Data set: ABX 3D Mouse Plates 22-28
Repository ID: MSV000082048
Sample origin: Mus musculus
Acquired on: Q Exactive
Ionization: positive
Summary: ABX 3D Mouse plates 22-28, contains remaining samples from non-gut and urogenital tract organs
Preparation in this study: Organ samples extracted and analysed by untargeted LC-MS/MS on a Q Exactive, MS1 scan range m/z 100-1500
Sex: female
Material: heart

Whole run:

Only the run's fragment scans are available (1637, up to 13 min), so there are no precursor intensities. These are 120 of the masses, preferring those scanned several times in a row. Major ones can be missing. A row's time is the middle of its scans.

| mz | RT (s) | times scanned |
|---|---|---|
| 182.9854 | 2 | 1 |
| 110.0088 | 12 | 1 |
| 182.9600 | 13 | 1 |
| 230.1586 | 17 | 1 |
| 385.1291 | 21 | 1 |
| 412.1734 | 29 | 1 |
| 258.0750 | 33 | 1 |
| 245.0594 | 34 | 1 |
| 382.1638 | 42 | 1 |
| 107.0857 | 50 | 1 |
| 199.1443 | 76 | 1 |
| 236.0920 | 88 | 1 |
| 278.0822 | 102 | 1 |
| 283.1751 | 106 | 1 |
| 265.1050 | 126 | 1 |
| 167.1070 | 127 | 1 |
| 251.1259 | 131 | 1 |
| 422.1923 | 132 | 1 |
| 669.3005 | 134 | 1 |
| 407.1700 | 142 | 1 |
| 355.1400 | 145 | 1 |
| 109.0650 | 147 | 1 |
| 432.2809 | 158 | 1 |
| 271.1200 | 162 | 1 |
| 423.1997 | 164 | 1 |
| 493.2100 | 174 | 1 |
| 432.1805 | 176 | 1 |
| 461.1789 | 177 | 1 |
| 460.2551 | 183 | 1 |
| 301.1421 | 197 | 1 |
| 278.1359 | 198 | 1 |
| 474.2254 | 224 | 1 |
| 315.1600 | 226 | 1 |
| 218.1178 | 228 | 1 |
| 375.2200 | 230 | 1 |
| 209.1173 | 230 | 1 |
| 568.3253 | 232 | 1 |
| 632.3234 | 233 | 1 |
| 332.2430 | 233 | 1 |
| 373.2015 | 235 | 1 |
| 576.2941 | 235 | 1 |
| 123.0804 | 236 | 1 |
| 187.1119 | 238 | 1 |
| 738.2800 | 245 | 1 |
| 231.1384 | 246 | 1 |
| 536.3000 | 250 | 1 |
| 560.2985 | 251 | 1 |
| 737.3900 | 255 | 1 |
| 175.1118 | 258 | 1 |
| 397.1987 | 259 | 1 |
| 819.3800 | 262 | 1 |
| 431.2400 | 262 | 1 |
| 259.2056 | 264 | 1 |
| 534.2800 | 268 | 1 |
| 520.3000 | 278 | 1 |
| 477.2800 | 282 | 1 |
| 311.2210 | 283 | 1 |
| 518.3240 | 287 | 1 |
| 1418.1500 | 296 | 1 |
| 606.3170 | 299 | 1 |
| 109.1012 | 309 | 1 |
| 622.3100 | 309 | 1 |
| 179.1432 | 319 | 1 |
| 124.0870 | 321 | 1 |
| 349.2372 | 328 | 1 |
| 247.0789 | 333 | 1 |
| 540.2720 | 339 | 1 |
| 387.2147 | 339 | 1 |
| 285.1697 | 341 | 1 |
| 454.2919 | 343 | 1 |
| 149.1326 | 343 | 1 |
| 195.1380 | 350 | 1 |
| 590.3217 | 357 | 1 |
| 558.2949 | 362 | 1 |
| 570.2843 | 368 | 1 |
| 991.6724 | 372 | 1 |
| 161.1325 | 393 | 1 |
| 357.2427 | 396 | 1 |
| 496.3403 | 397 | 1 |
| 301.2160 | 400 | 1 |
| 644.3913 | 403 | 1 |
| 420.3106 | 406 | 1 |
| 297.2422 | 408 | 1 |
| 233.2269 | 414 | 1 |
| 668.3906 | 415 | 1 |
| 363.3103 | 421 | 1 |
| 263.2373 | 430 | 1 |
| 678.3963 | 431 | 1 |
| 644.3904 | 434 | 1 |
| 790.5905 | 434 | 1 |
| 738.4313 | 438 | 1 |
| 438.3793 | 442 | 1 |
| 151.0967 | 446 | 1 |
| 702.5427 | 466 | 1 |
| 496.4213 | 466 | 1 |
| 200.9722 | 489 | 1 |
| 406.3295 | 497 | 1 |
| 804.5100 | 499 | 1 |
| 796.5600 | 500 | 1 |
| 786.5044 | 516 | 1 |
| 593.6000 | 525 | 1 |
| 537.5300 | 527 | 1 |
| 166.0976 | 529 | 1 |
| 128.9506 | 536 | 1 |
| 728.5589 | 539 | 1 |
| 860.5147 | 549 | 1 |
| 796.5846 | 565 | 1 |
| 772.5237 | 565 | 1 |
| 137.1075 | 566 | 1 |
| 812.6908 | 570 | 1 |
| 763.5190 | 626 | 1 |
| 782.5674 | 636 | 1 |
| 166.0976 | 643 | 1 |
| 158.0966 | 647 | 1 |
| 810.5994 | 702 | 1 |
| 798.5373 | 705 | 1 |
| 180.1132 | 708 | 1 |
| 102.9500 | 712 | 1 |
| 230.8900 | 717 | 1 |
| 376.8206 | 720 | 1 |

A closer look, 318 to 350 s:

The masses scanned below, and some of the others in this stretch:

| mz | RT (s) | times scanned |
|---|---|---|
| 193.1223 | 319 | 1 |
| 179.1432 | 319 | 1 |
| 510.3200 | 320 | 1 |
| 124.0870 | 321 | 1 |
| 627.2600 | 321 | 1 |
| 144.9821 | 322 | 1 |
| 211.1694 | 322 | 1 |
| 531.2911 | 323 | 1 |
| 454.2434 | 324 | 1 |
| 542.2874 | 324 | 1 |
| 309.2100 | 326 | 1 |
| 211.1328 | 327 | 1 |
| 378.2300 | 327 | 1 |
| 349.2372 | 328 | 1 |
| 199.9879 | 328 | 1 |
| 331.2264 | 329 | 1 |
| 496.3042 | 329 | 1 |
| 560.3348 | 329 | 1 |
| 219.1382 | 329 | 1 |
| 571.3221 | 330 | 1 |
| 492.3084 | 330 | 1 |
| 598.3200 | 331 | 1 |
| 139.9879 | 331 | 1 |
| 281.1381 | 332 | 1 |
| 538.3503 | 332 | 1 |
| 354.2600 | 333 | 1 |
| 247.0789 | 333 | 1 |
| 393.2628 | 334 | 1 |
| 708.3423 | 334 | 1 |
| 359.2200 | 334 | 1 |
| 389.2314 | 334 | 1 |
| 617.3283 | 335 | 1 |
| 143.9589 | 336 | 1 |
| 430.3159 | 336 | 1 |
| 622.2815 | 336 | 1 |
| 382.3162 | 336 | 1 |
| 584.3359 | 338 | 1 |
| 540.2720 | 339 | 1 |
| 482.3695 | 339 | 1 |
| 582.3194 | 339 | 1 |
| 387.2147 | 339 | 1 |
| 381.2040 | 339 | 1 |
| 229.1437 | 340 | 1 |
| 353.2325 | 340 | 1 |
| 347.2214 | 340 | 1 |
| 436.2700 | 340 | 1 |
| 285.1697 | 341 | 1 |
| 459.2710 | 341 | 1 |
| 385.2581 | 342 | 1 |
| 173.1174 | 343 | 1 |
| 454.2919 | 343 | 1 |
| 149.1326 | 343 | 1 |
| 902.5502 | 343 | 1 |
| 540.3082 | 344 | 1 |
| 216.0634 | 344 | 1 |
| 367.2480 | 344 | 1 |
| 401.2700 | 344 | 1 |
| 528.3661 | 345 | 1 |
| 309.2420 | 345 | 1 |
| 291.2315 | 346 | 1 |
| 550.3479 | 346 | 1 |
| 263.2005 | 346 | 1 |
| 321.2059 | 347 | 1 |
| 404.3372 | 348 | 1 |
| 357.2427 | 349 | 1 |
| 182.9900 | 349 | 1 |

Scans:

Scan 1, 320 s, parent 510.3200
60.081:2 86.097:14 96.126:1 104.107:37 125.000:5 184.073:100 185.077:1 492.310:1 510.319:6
A weak lead: LPC 16:1;O, C24H48NO8P, [M+H]+.
Peak assignments: m/z 510.319 C24H49NO8P+ (precursor) | m/z 184.073 C5H15NO4P+ | m/z 125.000 C2H6O4P+ | m/z 104.107 C5H14NO+ | m/z 86.097 C5H12N+

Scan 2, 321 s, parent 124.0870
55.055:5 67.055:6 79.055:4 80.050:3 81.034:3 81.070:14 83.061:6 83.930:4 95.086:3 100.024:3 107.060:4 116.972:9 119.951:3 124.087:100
The ion is C6H10N3+.

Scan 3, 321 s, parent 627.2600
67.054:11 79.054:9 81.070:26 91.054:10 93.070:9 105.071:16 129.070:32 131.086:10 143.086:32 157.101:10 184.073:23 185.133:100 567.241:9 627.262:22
Tentative composition C28H44NaO14+. Another ion of the same compound would help confirm this.
Peak assignments: m/z 627.262 C28H44NaO14+ (precursor) | m/z 567.241 C26H40NaO12+ | m/z 185.133 C14H17+ | m/z 157.101 C12H13+ | m/z 143.086 C11H11+ | m/z 131.086 C10H11+ | m/z 129.070 C10H9+ | m/z 105.071 C8H9+ | m/z 93.070 C7H9+ | m/z 91.054 C7H7+ | m/z 81.070 C6H9+ | m/z 79.054 C6H7+ | m/z 67.054 C5H7+

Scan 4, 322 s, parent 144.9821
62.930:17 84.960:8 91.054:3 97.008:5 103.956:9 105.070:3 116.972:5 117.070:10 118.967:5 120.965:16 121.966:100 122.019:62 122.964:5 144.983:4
Reads as inorganic or metal-containing ion.

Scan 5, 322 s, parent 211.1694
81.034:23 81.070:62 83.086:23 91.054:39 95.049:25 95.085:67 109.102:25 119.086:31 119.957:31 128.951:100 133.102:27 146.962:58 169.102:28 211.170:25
The ion is C13H23O2+.
Peak assignments: m/z 211.170 C13H23O2+ (precursor) | m/z 133.102 C10H13+ | m/z 109.102 C8H13+ | m/z 95.085 C7H11+ | m/z 95.049 C6H7O+ | m/z 91.054 C7H7+ | m/z 83.086 C6H11+ | m/z 81.070 C6H9+ | m/z 81.034 C5H5O+

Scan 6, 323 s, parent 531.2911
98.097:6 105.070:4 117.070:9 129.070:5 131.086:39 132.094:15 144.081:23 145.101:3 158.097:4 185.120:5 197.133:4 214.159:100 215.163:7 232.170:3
By mass alone: 144.081 C10H10N+, 131.086 C10H11+, 117.070 C9H9+, 98.097 C6H12N+. Ranked ion formulas (unconfirmed): C25H43N2O10+ 0.39.

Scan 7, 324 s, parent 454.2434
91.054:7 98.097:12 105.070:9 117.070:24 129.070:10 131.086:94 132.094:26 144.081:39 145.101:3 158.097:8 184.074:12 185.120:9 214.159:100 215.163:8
Ranked ion formulas (unconfirmed): C23H36NO8+ 0.76. Under C23H36NO8+: peaks explained: 214.159 C15H20N+, 158.097 C11H12N+, 131.086 C10H11+, 129.070 C10H9+, 117.070 C9H9+, 105.070 C8H9+, 91.054 C7H7+.

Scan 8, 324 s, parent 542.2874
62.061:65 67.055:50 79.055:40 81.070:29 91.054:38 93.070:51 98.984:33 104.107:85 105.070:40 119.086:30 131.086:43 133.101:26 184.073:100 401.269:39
Precursor loses C2H8NO4P to 401.269. Ranked ion formulas (unconfirmed): C27H45NO8P+ 0.82; C29H40N3O7+ 0.12. The first would be C27H44NO8P as [M+H]+. Under C27H45NO8P+: fragment formulas: 401.269 C25H37O4+, 184.073 C5H15NO4P+, 133.101 C10H13+, 131.086 C10H11+, 119.086 C9H11+, 105.070 C8H9+, 104.107 C5H14NO+, 98.984 H4O4P+, 93.070 C7H9+, 91.054 C7H7+, 81.070 C6H9+, 79.055 C6H7+, 67.055 C5H7+, 62.061 C2H8NO+.

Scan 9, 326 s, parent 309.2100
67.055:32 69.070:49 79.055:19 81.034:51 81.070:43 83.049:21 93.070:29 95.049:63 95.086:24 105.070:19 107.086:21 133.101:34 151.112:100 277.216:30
By mass alone: 133.101 C10H13+, 107.086 C8H11+, 105.070 C8H9+, 95.086 C7H11+, 95.049 C6H7O+, 93.070 C7H9+, 83.049 C5H7O+, 81.070 C6H9+, 81.034 C5H5O+, 79.055 C6H7+, 69.070 C5H9+, 67.055 C5H7+. Ranked ion formulas (unconfirmed): C15H33O4S+ 0.18.

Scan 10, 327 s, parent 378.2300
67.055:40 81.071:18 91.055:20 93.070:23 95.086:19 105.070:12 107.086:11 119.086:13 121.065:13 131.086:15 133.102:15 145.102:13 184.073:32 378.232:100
By mass alone: 133.102 C10H13+, 131.086 C10H11+, 121.065 C8H9O+, 119.086 C9H11+, 107.086 C8H11+, 105.070 C8H9+, 95.086 C7H11+, 93.070 C7H9+, 91.055 C7H7+, 81.071 C6H9+, 67.055 C5H7+. Ranked ion formulas (unconfirmed): C18H36NO5S+ 0.10.

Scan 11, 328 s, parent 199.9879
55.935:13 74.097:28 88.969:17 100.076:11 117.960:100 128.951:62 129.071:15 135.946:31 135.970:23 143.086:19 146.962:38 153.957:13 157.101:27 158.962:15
Reads as inorganic or metal-containing ion.

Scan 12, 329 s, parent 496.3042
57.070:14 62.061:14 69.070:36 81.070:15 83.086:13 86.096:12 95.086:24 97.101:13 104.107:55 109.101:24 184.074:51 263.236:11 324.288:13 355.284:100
The ion is C23H47NO8P+.
Peak assignments: m/z 355.284 C21H39O4+ | m/z 263.236 C18H31O+ | m/z 184.074 C5H15NO4P+ | m/z 109.101 C8H13+ | m/z 104.107 C5H14NO+ | m/z 97.101 C7H13+ | m/z 95.086 C7H11+ | m/z 86.096 C5H12N+ | m/z 83.086 C6H11+ | m/z 81.070 C6H9+ | m/z 69.070 C5H9+ | m/z 62.061 C2H8NO+ | m/z 57.070 C4H9+

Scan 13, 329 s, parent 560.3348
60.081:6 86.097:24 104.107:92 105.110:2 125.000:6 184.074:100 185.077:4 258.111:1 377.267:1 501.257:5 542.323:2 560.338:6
Tentative composition C28H51NO8P+. Another ion of the same compound would help confirm this.
Peak assignments: m/z 560.338 C28H51NO8P+ (precursor) | m/z 184.074 C5H15NO4P+ | m/z 125.000 C2H6O4P+ | m/z 104.107 C5H14NO+ | m/z 86.097 C5H12N+ | m/z 60.081 C3H10N+

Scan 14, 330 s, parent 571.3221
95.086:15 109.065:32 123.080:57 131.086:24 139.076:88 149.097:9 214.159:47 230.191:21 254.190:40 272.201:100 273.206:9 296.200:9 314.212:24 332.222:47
Tentative composition C28H47N2O10+.
Peak assignments: m/z 332.222 C20H30NO3+ | m/z 314.212 C20H28NO2+ | m/z 296.200 C20H26NO+ | m/z 272.201 C18H26NO+ | m/z 254.190 C18H24N+ | m/z 230.191 C16H24N+ | m/z 214.159 C15H20N+ | m/z 149.097 C10H13O+ | m/z 139.076 C8H11O2+ | m/z 131.086 C10H11+ | m/z 123.080 C8H11O+ | m/z 109.065 C7H9O+ | m/z 95.086 C7H11+

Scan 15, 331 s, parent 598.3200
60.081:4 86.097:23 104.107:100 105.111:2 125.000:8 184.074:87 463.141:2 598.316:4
By mass alone: 104.107 C5H14NO+, 86.097 C5H12N+. Ranked ion formulas (unconfirmed): C28H49NNaO11+ 0.28.

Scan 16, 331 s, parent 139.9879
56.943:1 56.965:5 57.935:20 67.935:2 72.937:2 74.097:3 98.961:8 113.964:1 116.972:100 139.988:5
Reads as inorganic or metal-containing ion. A better scan would help confirm this.

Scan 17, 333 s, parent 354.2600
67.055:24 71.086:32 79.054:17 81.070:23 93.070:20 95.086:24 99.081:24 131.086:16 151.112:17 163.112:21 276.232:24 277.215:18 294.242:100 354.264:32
By mass alone: 151.112 C10H15O+, 131.086 C10H11+, 99.081 C6H11O+, 95.086 C7H11+, 93.070 C7H9+, 81.070 C6H9+, 79.054 C6H7+, 71.086 C5H11+, 67.055 C5H7+.

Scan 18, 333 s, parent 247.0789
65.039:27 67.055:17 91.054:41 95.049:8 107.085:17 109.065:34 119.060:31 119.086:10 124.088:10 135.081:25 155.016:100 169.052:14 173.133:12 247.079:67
Likely 1-methyl-4-(4-methylphenyl)sulfonylbenzene, Cc1ccc(S(=O)(=O)c2ccc(C)cc2)cc1 (C14H14O2S, [M+H]+).
Chance of each structure for C14H14O2S [M+H]+: 1-methyl-4-(4-methylphenyl)sulfonylbenzene, Cc1ccc(S(=O)(=O)c2ccc(C)cc2)cc1: 0.71 | other: 0.29
Peak assignments: m/z 247.079 C14H15O2S+ (precursor) | m/z 155.016 C7H7O2S+ (*S(=O)(=O)c1ccc(C)cc1) | m/z 135.081 C9H11O+ | m/z 119.086 C9H11+ | m/z 109.065 C7H9O+ | m/z 107.085 C8H11+ | m/z 95.049 C6H7O+ | m/z 91.054 C7H7+ (*c1ccc(C)cc1) | m/z 67.055 C5H7+ | m/z 65.039 C5H5+

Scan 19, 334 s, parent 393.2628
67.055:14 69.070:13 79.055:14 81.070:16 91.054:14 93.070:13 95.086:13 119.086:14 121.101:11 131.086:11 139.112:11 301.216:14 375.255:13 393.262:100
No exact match. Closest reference: alprostadil, CCCCCC(O)C=CC1C(O)CC(=O)C1CCCCCCC(=O)O ([M+H-H2O]+ 337.2373), shifted by +56.0262 (+C3H4O). That gives C23H37O5+. Treat the relationship as a lead only.
Peak assignments: m/z 393.262 C23H37O5+ (precursor) | m/z 375.255 C23H35O4+ | m/z 301.216 C20H29O2+ | m/z 139.112 C9H15O+ | m/z 131.086 C10H11+ | m/z 121.101 C9H13+ | m/z 119.086 C9H11+ | m/z 95.086 C7H11+ | m/z 93.070 C7H9+ | m/z 91.054 C7H7+ | m/z 81.070 C6H9+ | m/z 79.055 C6H7+ | m/z 69.070 C5H9+ | m/z 67.055 C5H7+

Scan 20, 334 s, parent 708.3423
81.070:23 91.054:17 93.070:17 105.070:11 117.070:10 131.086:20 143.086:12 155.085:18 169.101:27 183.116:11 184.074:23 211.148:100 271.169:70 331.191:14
Ion C32H54NO16+, likely [M+NH4]+ of C32H50O16; structure open.
Peak assignments: m/z 331.191 C20H27O4+ | m/z 271.169 C18H23O2+ | m/z 211.148 C16H19+ | m/z 183.116 C14H15+ | m/z 169.101 C13H13+ | m/z 155.085 C12H11+ | m/z 143.086 C11H11+ | m/z 131.086 C10H11+ | m/z 117.070 C9H9+ | m/z 105.070 C8H9+ | m/z 93.070 C7H9+ | m/z 91.054 C7H7+ | m/z 81.070 C6H9+

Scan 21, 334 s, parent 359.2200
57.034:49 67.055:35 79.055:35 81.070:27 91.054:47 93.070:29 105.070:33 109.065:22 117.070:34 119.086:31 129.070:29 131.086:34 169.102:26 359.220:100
The ion is C22H31O4+.
Peak assignments: m/z 359.220 C22H31O4+ (precursor) | m/z 169.102 C13H13+ | m/z 131.086 C10H11+ | m/z 129.070 C10H9+ | m/z 119.086 C9H11+ | m/z 117.070 C9H9+ | m/z 109.065 C7H9O+ | m/z 105.070 C8H9+ | m/z 93.070 C7H9+ | m/z 91.054 C7H7+ | m/z 81.070 C6H9+ | m/z 79.055 C6H7+ | m/z 67.055 C5H7+ | m/z 57.034 C3H5O+

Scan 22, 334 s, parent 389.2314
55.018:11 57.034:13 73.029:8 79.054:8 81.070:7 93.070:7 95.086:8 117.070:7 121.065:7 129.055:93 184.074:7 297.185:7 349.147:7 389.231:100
Tentative composition C23H33O5+. Another ion of the same compound would help confirm this.
Peak assignments: m/z 389.231 C23H33O5+ (precursor) | m/z 297.185 C20H25O2+ | m/z 129.055 C6H9O3+ | m/z 121.065 C8H9O+ | m/z 117.070 C9H9+ | m/z 95.086 C7H11+ | m/z 93.070 C7H9+ | m/z 81.070 C6H9+ | m/z 79.054 C6H7+ | m/z 73.029 C3H5O2+ | m/z 57.034 C3H5O+ | m/z 55.018 C3H3O+

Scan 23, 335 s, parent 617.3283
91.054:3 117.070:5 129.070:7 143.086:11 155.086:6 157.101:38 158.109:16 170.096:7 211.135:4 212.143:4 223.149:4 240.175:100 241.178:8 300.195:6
By mass alone: 170.096 C12H12N+, 157.101 C12H13+, 155.086 C12H11+, 143.086 C11H11+, 129.070 C10H9+, 117.070 C9H9+. Ranked ion formulas (unconfirmed): C29H49N2O12+ 0.21.

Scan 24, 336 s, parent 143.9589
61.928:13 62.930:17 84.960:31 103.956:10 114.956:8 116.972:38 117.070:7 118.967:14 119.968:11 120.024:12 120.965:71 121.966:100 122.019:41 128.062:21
Reads as inorganic or metal-containing ion.

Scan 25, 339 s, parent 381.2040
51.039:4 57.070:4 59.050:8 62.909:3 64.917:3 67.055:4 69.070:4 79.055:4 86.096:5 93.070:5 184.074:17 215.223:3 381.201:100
By mass alone: 93.070 C7H9+, 86.096 C5H12N+, 79.055 C6H7+, 69.070 C5H9+, 67.055 C5H7+, 59.050 C3H7O+, 57.070 C4H9+.

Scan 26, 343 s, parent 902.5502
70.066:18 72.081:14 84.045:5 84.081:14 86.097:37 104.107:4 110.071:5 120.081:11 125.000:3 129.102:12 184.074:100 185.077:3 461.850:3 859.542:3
By mass alone: 120.081 C8H10N+, 86.097 C5H12N+, 84.081 C5H10N+, 84.045 C4H6NO+, 72.081 C4H10N+, 70.066 C4H8N+.

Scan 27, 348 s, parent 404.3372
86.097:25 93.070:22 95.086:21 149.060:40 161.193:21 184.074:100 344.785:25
By mass alone: 95.086 C7H11+, 93.070 C7H9+, 86.097 C5H12N+.

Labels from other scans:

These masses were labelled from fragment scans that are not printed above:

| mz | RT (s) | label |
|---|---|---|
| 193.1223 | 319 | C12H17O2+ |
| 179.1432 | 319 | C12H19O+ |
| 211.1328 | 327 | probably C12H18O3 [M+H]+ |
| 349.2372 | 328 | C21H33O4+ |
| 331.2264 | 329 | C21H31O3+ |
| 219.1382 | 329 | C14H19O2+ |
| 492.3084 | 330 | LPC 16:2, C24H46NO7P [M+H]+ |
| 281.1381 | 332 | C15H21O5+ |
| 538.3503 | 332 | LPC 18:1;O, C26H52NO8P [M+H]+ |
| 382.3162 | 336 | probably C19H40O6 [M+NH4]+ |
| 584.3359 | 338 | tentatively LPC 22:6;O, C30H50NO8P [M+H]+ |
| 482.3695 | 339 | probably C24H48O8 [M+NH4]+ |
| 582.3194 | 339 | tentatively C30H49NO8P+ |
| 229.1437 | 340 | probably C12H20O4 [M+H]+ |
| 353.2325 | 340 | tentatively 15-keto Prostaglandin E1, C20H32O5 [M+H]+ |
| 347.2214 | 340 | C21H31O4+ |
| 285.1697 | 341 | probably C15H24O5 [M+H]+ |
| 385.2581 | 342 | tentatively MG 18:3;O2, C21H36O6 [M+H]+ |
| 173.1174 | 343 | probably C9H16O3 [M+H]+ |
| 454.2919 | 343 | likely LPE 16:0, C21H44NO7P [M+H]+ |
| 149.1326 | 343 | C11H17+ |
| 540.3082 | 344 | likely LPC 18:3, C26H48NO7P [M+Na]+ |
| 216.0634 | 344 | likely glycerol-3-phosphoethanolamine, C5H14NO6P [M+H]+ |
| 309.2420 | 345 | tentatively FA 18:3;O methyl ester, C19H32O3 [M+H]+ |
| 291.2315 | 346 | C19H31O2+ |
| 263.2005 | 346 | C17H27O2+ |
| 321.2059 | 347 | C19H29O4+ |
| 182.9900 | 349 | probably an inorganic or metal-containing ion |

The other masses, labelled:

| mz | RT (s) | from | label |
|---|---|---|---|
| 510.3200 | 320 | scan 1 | tentatively LPC 16:1;O, C24H48NO8P [M+H]+ |
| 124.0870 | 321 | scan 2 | probably C6H10N3+ |
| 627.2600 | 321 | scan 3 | tentatively C28H44NaO14+ |
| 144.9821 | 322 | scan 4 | probably an inorganic or metal-containing ion |
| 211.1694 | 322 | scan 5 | C13H23O2+ |
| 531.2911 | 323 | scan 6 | unassigned |
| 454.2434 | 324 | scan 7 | unassigned |
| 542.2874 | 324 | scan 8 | unassigned |
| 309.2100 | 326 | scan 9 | unassigned |
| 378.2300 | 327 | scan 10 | unassigned |
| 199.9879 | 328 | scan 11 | probably an inorganic or metal-containing ion |
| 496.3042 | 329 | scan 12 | C23H47NO8P+ |
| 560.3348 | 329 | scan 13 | tentatively C28H51NO8P+ |
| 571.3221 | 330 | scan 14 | tentatively C28H47N2O10+ |
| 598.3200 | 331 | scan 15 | unassigned |
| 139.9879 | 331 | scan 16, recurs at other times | probably an inorganic or metal-containing ion (perhaps background, or a peak's tail) |
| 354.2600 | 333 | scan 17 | unassigned |
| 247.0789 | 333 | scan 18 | likely 1-methyl-4-(4-methylphenyl)sulfonylbenzene, C14H14O2S [M+H]+, usually a lab contaminant |
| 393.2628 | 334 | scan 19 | C23H37O5+ |
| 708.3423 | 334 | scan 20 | probably C32H50O16 [M+NH4]+ |
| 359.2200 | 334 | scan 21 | C22H31O4+ |
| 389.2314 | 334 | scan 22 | tentatively C23H33O5+ |
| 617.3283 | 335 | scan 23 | unassigned |
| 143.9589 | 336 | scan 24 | probably an inorganic or metal-containing ion |
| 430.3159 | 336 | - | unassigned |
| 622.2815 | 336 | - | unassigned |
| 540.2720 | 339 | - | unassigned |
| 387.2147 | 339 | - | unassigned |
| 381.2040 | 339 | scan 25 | unassigned |
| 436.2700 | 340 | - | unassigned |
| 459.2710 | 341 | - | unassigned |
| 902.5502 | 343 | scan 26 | unassigned |
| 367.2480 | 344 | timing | probably [M+H-H2O]+ of the molecule that gives 385.2581 (tentatively MG 18:3;O2) |
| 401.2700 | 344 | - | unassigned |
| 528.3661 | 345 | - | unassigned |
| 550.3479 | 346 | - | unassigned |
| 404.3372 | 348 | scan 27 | unassigned |
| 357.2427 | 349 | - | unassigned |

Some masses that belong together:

- At 342 s, 2 masses probably come from one molecule, tentatively MG 18:3;O2 (C21H36O6): 385.2581 [M+H]+ and 367.2480 [M+H-H2O]+.